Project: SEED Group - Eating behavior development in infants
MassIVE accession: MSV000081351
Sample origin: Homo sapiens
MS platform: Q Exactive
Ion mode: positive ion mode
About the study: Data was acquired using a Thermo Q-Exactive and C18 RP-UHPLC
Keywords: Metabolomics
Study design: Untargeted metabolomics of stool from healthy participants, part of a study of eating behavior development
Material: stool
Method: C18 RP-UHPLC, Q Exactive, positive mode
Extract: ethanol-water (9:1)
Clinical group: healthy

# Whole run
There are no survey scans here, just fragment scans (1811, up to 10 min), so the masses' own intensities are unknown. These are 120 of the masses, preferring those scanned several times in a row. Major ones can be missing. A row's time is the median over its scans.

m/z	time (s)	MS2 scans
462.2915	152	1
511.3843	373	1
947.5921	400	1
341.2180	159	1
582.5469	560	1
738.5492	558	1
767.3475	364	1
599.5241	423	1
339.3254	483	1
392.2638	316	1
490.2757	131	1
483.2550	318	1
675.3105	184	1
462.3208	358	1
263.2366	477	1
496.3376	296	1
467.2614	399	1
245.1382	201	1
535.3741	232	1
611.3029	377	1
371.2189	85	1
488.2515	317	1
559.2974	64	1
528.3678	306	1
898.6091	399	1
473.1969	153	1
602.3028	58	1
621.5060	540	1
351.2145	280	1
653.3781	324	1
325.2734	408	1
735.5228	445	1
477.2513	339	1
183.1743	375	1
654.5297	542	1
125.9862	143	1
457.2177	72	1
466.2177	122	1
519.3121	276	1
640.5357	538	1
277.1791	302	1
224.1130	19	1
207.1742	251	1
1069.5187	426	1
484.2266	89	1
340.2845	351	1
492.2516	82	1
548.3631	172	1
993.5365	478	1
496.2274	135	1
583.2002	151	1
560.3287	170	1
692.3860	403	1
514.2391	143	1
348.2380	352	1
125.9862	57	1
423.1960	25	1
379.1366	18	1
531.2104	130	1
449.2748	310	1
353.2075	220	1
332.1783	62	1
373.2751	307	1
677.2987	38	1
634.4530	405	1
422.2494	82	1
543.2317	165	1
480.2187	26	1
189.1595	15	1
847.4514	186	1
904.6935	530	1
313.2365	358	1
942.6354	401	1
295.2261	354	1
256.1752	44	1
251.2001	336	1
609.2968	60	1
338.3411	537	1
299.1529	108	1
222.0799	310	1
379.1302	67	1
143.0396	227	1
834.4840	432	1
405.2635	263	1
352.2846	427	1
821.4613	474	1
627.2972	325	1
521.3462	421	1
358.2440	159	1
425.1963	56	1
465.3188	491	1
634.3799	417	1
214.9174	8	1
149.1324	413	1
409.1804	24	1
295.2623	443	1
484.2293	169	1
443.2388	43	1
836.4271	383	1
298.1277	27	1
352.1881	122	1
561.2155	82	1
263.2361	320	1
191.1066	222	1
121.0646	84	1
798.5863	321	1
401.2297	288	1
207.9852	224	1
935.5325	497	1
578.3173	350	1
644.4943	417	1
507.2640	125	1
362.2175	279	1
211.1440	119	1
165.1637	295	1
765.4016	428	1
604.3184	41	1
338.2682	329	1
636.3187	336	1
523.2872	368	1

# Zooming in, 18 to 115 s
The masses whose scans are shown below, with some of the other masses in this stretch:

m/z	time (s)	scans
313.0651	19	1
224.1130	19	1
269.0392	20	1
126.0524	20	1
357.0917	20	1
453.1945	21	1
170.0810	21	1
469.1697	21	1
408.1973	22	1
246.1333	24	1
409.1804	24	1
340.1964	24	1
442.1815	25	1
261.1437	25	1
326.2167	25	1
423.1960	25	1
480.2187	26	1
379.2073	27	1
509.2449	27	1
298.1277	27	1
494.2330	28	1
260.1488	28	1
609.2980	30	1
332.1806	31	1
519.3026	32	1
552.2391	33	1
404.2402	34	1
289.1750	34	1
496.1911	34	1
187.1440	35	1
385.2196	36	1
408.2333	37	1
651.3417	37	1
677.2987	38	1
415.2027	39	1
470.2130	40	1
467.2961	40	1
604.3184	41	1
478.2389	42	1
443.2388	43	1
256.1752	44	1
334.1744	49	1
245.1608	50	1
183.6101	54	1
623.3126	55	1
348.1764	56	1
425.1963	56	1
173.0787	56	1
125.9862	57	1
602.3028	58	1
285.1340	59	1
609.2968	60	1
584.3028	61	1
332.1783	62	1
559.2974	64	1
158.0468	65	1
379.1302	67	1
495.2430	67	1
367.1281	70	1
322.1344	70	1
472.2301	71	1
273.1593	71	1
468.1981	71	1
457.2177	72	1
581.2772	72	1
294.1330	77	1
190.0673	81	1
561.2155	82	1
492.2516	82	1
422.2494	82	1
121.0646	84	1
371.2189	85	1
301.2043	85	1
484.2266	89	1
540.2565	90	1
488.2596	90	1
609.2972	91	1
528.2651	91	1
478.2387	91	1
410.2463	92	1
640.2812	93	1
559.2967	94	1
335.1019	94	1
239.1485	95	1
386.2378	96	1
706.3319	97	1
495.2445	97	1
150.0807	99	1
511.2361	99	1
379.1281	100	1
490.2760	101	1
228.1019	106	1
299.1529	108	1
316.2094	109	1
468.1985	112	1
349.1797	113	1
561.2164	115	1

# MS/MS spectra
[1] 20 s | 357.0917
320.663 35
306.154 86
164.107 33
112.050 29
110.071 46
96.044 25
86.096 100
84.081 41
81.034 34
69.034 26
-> Small ions: 112.050 C4H6N3O+, 110.071 C5H8N3+, 96.044 C5H6NO+, 86.096 C5H12N+, 84.081 C5H10N+, 81.034 C5H5O+, 69.034 C4H5O+.

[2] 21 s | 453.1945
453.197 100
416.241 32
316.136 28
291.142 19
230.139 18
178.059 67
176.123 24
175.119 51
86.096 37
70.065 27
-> C18H30N4NaO8+; most likely C18H30N4O8 as [M+Na]+. No structure assigned. Class: Carboxylic acids and derivatives. This ion alone may not settle the call.
Peak assignments:
  453.197 C18H30N4NaO8+ (precursor)
  316.136 C12H23NNaO7+
  230.139 C11H20NO4+
  178.059 C6H9N3NaO2+
  175.119 C6H15N4O2+
  86.096 C5H12N+
  70.065 C4H8N+

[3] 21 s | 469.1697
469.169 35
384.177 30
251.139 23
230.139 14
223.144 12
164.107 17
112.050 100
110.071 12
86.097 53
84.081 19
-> Appears at about the same time as scan 2, and the two masses fit one molecule, C18H30N4O8, as [M+Na]+ there and [M+K]+ here. That would make the ion C18H30KN4O8+.
Peak assignments:
  469.169 C18H30KN4O8+ (precursor)
  384.177 C17H26N3O7+ loss of CH4KNO
  251.139 C13H19N2O3+
  230.139 C11H20NO4+
  223.144 C12H19N2O2+
  164.107 C10H14NO+
  112.050 C4H6N3O+
  110.071 C5H8N3+
  86.097 C5H12N+
  84.081 C5H10N+

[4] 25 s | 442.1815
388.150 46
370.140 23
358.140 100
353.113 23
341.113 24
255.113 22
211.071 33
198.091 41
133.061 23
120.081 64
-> Precursor loses 3 H2O to 388.150. Candidate ion formulas, none certain: C19H28N3O9+ 0.65. Top candidate: [M+H]+ of C19H27N3O9. If C19H28N3O9+: peaks explained: 388.150 C19H22N3O6+, 370.140 C19H20N3O5+, 358.140 C18H20N3O5+, 353.113 C19H17N2O5+, 341.113 C18H17N2O5+, 211.071 C9H11N2O4+, 198.091 C13H12NO+, 133.061 C4H9N2O3+, 120.081 C8H10N+.

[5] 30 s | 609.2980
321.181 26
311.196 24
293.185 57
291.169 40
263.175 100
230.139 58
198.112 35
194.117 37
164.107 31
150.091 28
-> Small ions: 164.107 C10H14NO+, 150.091 C9H12NO+.

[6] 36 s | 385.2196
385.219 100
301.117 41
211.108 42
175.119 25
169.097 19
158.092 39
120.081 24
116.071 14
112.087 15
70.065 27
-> Small ions: 169.097 C8H13N2O2+, 158.092 C6H12N3O2+, 120.081 C8H10N+, 116.071 C5H10NO2+, 112.087 C5H10N3+, 70.065 C4H8N+.

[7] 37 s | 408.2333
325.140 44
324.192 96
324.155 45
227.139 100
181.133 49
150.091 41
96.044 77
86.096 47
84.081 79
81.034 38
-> Small ions: 150.091 C9H12NO+, 96.044 C5H6NO+, 86.096 C5H12N+, 84.081 C5H10N+, 81.034 C5H5O+.

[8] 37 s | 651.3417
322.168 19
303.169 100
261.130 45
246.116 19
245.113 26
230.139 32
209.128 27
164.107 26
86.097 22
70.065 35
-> Small ions: 164.107 C10H14NO+, 86.097 C5H12N+, 70.065 C4H8N+.

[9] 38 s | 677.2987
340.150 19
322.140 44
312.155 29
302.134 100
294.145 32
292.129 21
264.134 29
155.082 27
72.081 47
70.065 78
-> Small ions: 155.082 C7H11N2O2+, 72.081 C4H10N+, 70.065 C4H8N+. Candidate ion formulas, none certain: C27H45N6O14+ 0.13.

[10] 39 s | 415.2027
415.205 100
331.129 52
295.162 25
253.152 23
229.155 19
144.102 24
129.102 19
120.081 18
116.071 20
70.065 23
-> C17H32N2NaO8+; most likely C17H32N2O8 as [M+Na]+. No structure assigned.
Peak assignments:
  415.205 C17H32N2NaO8+ (precursor)
  295.162 C13H24N2NaO4+
  253.152 C11H22N2NaO3+
  229.155 C11H21N2O3+
  144.102 C7H14NO2+
  129.102 C6H13N2O+
  120.081 C8H10N+
  116.071 C5H10NO2+
  70.065 C4H8N+

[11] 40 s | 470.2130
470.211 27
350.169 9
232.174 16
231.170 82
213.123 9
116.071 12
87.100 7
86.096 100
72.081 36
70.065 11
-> Small ions: 116.071 C5H10NO2+, 86.096 C5H12N+, 72.081 C4H10N+, 70.065 C4H8N+. Candidate ion formulas, none certain: C21H32N3O9+ 0.30.

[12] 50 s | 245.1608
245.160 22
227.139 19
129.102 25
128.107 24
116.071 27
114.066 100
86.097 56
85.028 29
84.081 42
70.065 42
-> C10H21N4O3+; most likely C10H20N4O3 as [M+H]+. No structure assigned. Class: Carboxylic acids and derivatives. This scan alone may not settle the call.
Chance of each structure for C10H20N4O3 [M+H]+:
  CCC(C)C(NC(=O)CN(C)C(=N)N)C(=O)O: 9%
  CC(C)CC(NC(=O)CN(C)C(=N)N)C(=O)O: 8%
  none of these: 83%
Peak assignments:
  245.160 C10H21N4O3+ (precursor)
  129.102 C6H13N2O+
  128.107 C7H14NO+
  114.066 C4H8N3O+
  86.097 C5H12N+
  85.028 C4H5O2+
  84.081 C5H10N+
  70.065 C4H8N+

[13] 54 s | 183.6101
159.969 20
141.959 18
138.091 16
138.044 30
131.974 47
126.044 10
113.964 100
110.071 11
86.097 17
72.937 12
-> No confident match or formula.

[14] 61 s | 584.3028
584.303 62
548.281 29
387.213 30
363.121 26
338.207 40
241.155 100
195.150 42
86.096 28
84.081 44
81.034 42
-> Precursor loses 2 H2O to 548.281. Small ions: 86.096 C5H12N+, 84.081 C5H10N+, 81.034 C5H5O+.

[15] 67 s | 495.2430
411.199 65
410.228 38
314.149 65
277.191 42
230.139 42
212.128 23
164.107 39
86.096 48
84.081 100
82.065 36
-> Best ion formula, uncertain: C23H35N4O8+. This scan alone may not settle the call.
Peak assignments:
  411.199 C19H29N3O7+•
  410.228 C20H32N3O6+ loss of C3H3NO2
  314.149 C17H20N3O3+
  277.191 C16H25N2O2+
  230.139 C11H20NO4+
  212.128 C11H18NO3+
  164.107 C10H14NO+
  86.096 C5H12N+
  84.081 C5H10N+
  82.065 C5H8N+

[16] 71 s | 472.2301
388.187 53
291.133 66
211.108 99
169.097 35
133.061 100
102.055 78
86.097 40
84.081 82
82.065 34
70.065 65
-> Best ion formula, uncertain: C22H30N7O5+.
Peak assignments:
  291.133 C15H19N2O4+
  211.108 C10H15N2O3+
  169.097 C8H13N2O2+
  133.061 C4H9N2O3+
  102.055 C4H8NO2+
  86.097 C5H12N+
  84.081 C5H10N+
  82.065 C5H8N+
  70.065 C4H8N+

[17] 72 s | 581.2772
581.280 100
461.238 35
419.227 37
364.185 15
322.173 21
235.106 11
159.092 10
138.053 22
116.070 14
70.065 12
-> C25H42N4NaO10+; most likely C25H42N4O10 as [M+Na]+. No structure assigned.
Peak assignments:
  581.280 C25H42N4NaO10+ (precursor)
  322.173 C14H25N3NaO4+
  235.106 C10H16N2NaO3+
  159.092 C10H11N2+
  138.053 C5H9NNaO2+
  116.070 C5H10NO2+
  70.065 C4H8N+

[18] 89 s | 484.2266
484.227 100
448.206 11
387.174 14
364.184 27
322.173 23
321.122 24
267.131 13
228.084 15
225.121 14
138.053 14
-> C20H35N3NaO9+; most likely C20H35N3O9 as [M+Na]+. No structure assigned.
Chance of each structure for C20H35N3O9 [M+Na]+:
  CC(C)CC(NC(=O)C(C)NCC(=O)C(O)C(O)C(O)CO)C(=O)N1CCCC1C(=O)O (in silico): 11%
  none of these: 89%
Peak assignments:
  484.227 C20H35N3NaO9+ (precursor)
  364.184 C16H27N3NaO5+
  322.173 C14H25N3NaO4+
  267.131 C11H20N2NaO4+
  228.084 C8H15NNaO5+
  225.121 C9H18N2NaO3+
  138.053 C5H9NNaO2+

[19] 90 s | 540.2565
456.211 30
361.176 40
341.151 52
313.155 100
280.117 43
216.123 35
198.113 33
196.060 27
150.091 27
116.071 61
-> C25H38N3O10+; most likely C25H37N3O10 as [M+H]+. No structure assigned. Class: Carboxylic acids and derivatives.
Chance of each structure for C25H37N3O10 [M+H]+:
  CC(C)C(NCC(=O)C(O)C(O)C(O)CO)C(=O)NC(Cc1ccc(O)cc1)C(=O)N1CCCC1C(=O)O (in silico): 11%
  CC(C)C(NC(=O)C(Cc1ccc(O)cc1)NCC(=O)C(O)C(O)C(O)CO)C(=O)N1CCCC1C(=O)O (in silico): 6%
  none of these: 83%
Peak assignments:
  361.176 C19H25N2O5+
  313.155 C18H21N2O3+
  280.117 C14H18NO5+
  216.123 C10H18NO4+
  198.113 C10H16NO3+
  196.060 C9H10NO4+
  150.091 C9H12NO+
  116.071 C5H10NO2+

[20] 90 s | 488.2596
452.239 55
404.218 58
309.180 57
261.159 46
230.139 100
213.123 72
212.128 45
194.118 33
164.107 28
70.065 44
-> C22H38N3O9+; most likely C22H37N3O9 as [M+H]+. No structure assigned.
Chance of each structure for C22H37N3O9 [M+H]+:
  CC(C)CC(NCC(=O)C(O)C(O)C(O)CO)C(=O)N1CCCC1C(=O)N1CCCC1C(=O)O (in silico): 9%
  CCC(C)C(NCC(=O)C(O)C(O)C(O)CO)C(=O)N1CCCC1C(=O)N1CCCC1C(=O)O (in silico): 5%
  none of these: 86%
Peak assignments:
  452.239 C22H34N3O7+ loss of 2 H2O
  404.218 C21H30N3O5+
  309.180 C16H25N2O4+
  261.159 C15H21N2O2+
  230.139 C11H20NO4+
  213.123 C10H17N2O3+
  212.128 C11H18NO3+
  194.118 C11H16NO2+
  164.107 C10H14NO+
  70.065 C4H8N+

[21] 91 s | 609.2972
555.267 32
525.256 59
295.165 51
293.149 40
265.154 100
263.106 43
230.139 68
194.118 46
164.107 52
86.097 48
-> Precursor loses 3 H2O to 555.267. Small ions: 164.107 C10H14NO+, 86.097 C5H12N+. Candidate ion formulas, none certain: C25H45N4O13+ 0.09.

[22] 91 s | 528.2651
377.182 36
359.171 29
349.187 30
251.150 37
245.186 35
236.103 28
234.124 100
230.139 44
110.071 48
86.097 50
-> C23H38N5O9+; most likely C23H37N5O9 as [M+H]+. No structure assigned.
Chance of each structure for C23H37N5O9 [M+H]+:
  CC(C)CC(NCC(=O)C(O)C(O)C(O)CO)C(=O)NC(Cc1cnc[nH]1)C(=O)N1CCCC1C(=O)O (in silico): 17%
  CCC(C)C(NCC(=O)C(O)C(O)C(O)CO)C(=O)NC(Cc1cnc[nH]1)C(=O)N1CCCC1C(=O)O (in silico): 3%
  none of these: 80%
Peak assignments:
  359.171 C17H27O8+
  251.150 C12H19N4O2+
  245.186 C12H25N2O3+
  236.103 C11H14N3O3+
  234.124 C12H16N3O2+
  230.139 C11H20NO4+
  110.071 C5H8N3+
  86.097 C5H12N+

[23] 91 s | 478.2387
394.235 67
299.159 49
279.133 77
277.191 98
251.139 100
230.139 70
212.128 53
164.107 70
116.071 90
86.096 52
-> C20H36N3O10+; most likely C20H35N3O10 as [M+H]+. No structure assigned.
Chance of each structure for C20H35N3O10 [M+H]+:
  CC(C)CC(NC(=O)C(CO)NCC(=O)C(O)C(O)C(O)CO)C(=O)N1CCCC1C(=O)O (in silico): 7%
  CCC(C)C(NC(=O)C(CO)NCC(=O)C(O)C(O)C(O)CO)C(=O)N1CCCC1C(=O)O (in silico): 3%
  none of these: 90%
Peak assignments:
  299.159 C14H23N2O5+
  277.191 C16H25N2O2+
  251.139 C13H19N2O3+
  230.139 C11H20NO4+
  212.128 C11H18NO3+
  164.107 C10H14NO+
  116.071 C5H10NO2+
  86.096 C5H12N+

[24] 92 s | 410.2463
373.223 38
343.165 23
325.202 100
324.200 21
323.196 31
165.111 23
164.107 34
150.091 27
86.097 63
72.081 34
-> Small ions: 164.107 C10H14NO+, 150.091 C9H12NO+, 86.097 C5H12N+, 72.081 C4H10N+.

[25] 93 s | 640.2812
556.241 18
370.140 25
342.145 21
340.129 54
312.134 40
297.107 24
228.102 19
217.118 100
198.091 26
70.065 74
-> Small ions: 70.065 C4H8N+.

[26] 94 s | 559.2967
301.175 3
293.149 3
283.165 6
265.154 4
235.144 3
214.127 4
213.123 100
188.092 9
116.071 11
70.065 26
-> Small ions: 116.071 C5H10NO2+, 70.065 C4H8N+. Candidate ion formulas, none certain: C25H43N4O10+ 0.18.

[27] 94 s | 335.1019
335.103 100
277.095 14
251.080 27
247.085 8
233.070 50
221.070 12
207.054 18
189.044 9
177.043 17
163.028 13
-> Likely metal adduct ion.

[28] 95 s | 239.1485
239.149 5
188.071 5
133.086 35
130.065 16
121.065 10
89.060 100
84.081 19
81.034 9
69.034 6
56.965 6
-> Small ions: 133.086 C6H13O3+, 89.060 C4H9O2+, 84.081 C5H10N+, 81.034 C5H5O+, 69.034 C4H5O+.

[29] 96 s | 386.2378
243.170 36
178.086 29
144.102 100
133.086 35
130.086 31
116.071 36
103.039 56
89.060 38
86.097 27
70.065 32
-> Composition C16H36NO9+; not identified further. This scan alone may not settle the call.
Peak assignments:
  178.086 C10H12NO2+
  133.086 C6H13O3+
  103.039 C4H7O3+
  89.060 C4H9O2+

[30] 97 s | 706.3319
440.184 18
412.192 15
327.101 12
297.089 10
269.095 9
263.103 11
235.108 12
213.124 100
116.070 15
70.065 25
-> Small ions: 116.070 C5H10NO2+, 70.065 C4H8N+.

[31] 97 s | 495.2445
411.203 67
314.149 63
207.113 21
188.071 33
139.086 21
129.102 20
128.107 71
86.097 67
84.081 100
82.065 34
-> C23H35N4O8+; most likely C23H34N4O8 as [M+H]+. No structure assigned. Class: Carboxylic acids and derivatives.
Peak assignments:
  314.149 C17H20N3O3+
  207.113 C11H15N2O2+
  188.071 C11H10NO2+
  139.086 C7H11N2O+
  129.102 C6H13N2O+
  128.107 C7H14NO+
  86.097 C5H12N+
  84.081 C5H10N+
  82.065 C5H8N+

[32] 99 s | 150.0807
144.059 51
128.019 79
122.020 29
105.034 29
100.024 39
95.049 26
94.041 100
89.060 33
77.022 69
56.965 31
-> Small ions: 95.049 C6H7O+.

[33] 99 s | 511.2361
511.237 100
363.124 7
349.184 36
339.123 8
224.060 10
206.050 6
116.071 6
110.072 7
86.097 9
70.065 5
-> Precursor loses C6H10O5 to 349.184. Small ions: 116.071 C5H10NO2+, 86.097 C5H12N+, 70.065 C4H8N+.

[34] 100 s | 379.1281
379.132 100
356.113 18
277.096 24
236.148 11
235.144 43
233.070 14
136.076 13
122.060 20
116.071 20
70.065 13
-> Precursor loses C6H10O4 to 233.070. Small ions: 136.076 C8H10NO+, 122.060 C7H8NO+, 116.071 C5H10NO2+, 70.065 C4H8N+.

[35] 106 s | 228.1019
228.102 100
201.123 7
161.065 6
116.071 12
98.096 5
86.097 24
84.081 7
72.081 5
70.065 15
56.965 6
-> Small ions: 86.097 C5H12N+, 72.081 C4H10N+, 70.065 C4H8N+. Candidate ion formulas, none certain: C14H14NO2+ 0.52.

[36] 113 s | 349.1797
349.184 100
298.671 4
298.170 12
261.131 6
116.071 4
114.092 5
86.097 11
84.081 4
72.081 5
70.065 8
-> Small ions: 116.071 C5H10NO2+, 114.092 C6H12NO+, 86.097 C5H12N+, 84.081 C5H10N+, 72.081 C4H10N+, 70.065 C4H8N+.

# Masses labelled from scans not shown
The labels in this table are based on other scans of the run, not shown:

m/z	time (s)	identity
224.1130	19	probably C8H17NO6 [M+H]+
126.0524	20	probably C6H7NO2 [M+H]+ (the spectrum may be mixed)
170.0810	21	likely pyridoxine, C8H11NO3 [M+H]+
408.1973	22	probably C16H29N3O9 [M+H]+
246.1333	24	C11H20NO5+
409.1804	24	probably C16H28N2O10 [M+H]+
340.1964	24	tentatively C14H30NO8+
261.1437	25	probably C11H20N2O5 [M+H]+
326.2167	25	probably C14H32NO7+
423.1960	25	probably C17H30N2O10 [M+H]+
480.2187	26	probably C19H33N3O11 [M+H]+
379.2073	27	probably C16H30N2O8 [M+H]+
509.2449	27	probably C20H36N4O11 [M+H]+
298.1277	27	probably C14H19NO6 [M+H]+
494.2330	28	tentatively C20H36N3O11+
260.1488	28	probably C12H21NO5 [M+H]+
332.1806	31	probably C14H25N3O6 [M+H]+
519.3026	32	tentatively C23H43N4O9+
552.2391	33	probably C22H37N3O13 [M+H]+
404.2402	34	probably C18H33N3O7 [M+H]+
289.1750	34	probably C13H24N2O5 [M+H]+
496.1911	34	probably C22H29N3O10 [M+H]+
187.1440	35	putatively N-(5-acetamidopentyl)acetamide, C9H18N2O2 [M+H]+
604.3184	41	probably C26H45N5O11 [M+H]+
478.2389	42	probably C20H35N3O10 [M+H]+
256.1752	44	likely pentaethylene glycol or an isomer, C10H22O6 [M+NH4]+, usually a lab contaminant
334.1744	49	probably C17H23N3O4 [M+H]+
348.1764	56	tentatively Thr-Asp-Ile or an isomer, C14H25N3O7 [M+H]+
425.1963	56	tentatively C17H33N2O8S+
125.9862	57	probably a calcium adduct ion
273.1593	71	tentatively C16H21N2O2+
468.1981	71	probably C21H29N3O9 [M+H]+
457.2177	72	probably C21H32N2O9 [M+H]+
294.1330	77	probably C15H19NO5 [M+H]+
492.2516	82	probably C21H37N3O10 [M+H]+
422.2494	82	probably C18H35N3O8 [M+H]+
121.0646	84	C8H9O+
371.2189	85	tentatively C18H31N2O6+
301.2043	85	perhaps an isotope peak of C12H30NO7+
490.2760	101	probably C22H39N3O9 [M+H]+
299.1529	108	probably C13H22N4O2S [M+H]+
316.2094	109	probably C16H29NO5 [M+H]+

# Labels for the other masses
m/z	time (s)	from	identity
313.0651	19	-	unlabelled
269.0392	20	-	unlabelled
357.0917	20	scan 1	unlabelled
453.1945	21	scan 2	probably C18H30N4O8 [M+Na]+
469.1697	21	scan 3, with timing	probably [M+K]+ of the molecule that gives 453.1945 (C18H30N4O8)
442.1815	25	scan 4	unlabelled
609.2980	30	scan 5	unlabelled
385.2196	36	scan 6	unlabelled
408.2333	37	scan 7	unlabelled
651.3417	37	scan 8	unlabelled
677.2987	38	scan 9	unlabelled
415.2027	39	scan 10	probably C17H32N2O8 [M+Na]+
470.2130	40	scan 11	unlabelled
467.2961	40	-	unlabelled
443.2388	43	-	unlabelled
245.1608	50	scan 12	probably C10H20N4O3 [M+H]+
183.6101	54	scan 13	unlabelled
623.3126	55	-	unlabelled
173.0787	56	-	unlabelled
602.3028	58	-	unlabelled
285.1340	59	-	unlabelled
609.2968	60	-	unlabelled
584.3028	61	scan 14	unlabelled
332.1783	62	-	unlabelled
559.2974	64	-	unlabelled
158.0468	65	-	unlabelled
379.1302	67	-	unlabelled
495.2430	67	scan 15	tentatively C23H35N4O8+
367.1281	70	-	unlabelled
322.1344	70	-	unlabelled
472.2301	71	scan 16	tentatively C22H30N7O5+
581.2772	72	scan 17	probably C25H42N4O10 [M+Na]+
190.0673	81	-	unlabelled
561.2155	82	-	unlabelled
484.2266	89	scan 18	probably C20H35N3O9 [M+Na]+
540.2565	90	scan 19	probably C25H37N3O10 [M+H]+
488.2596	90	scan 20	probably C22H37N3O9 [M+H]+
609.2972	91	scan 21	unlabelled
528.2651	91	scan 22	probably C23H37N5O9 [M+H]+
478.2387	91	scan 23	probably C20H35N3O10 [M+H]+
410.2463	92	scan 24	unlabelled
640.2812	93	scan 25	unlabelled
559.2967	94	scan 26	unlabelled
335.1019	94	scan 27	probably a metal adduct ion
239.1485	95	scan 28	unlabelled
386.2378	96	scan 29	probably C16H36NO9+
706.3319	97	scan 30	unlabelled
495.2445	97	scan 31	probably C23H34N4O8 [M+H]+
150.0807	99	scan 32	unlabelled
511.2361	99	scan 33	unlabelled
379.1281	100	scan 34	unlabelled
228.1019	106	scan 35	unlabelled
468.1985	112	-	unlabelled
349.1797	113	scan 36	unlabelled
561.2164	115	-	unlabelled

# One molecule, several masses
- At 21 s, 2 masses probably come from one molecule, C18H30N4O8: 453.1945 [M+Na]+ and 469.1697 [M+K]+.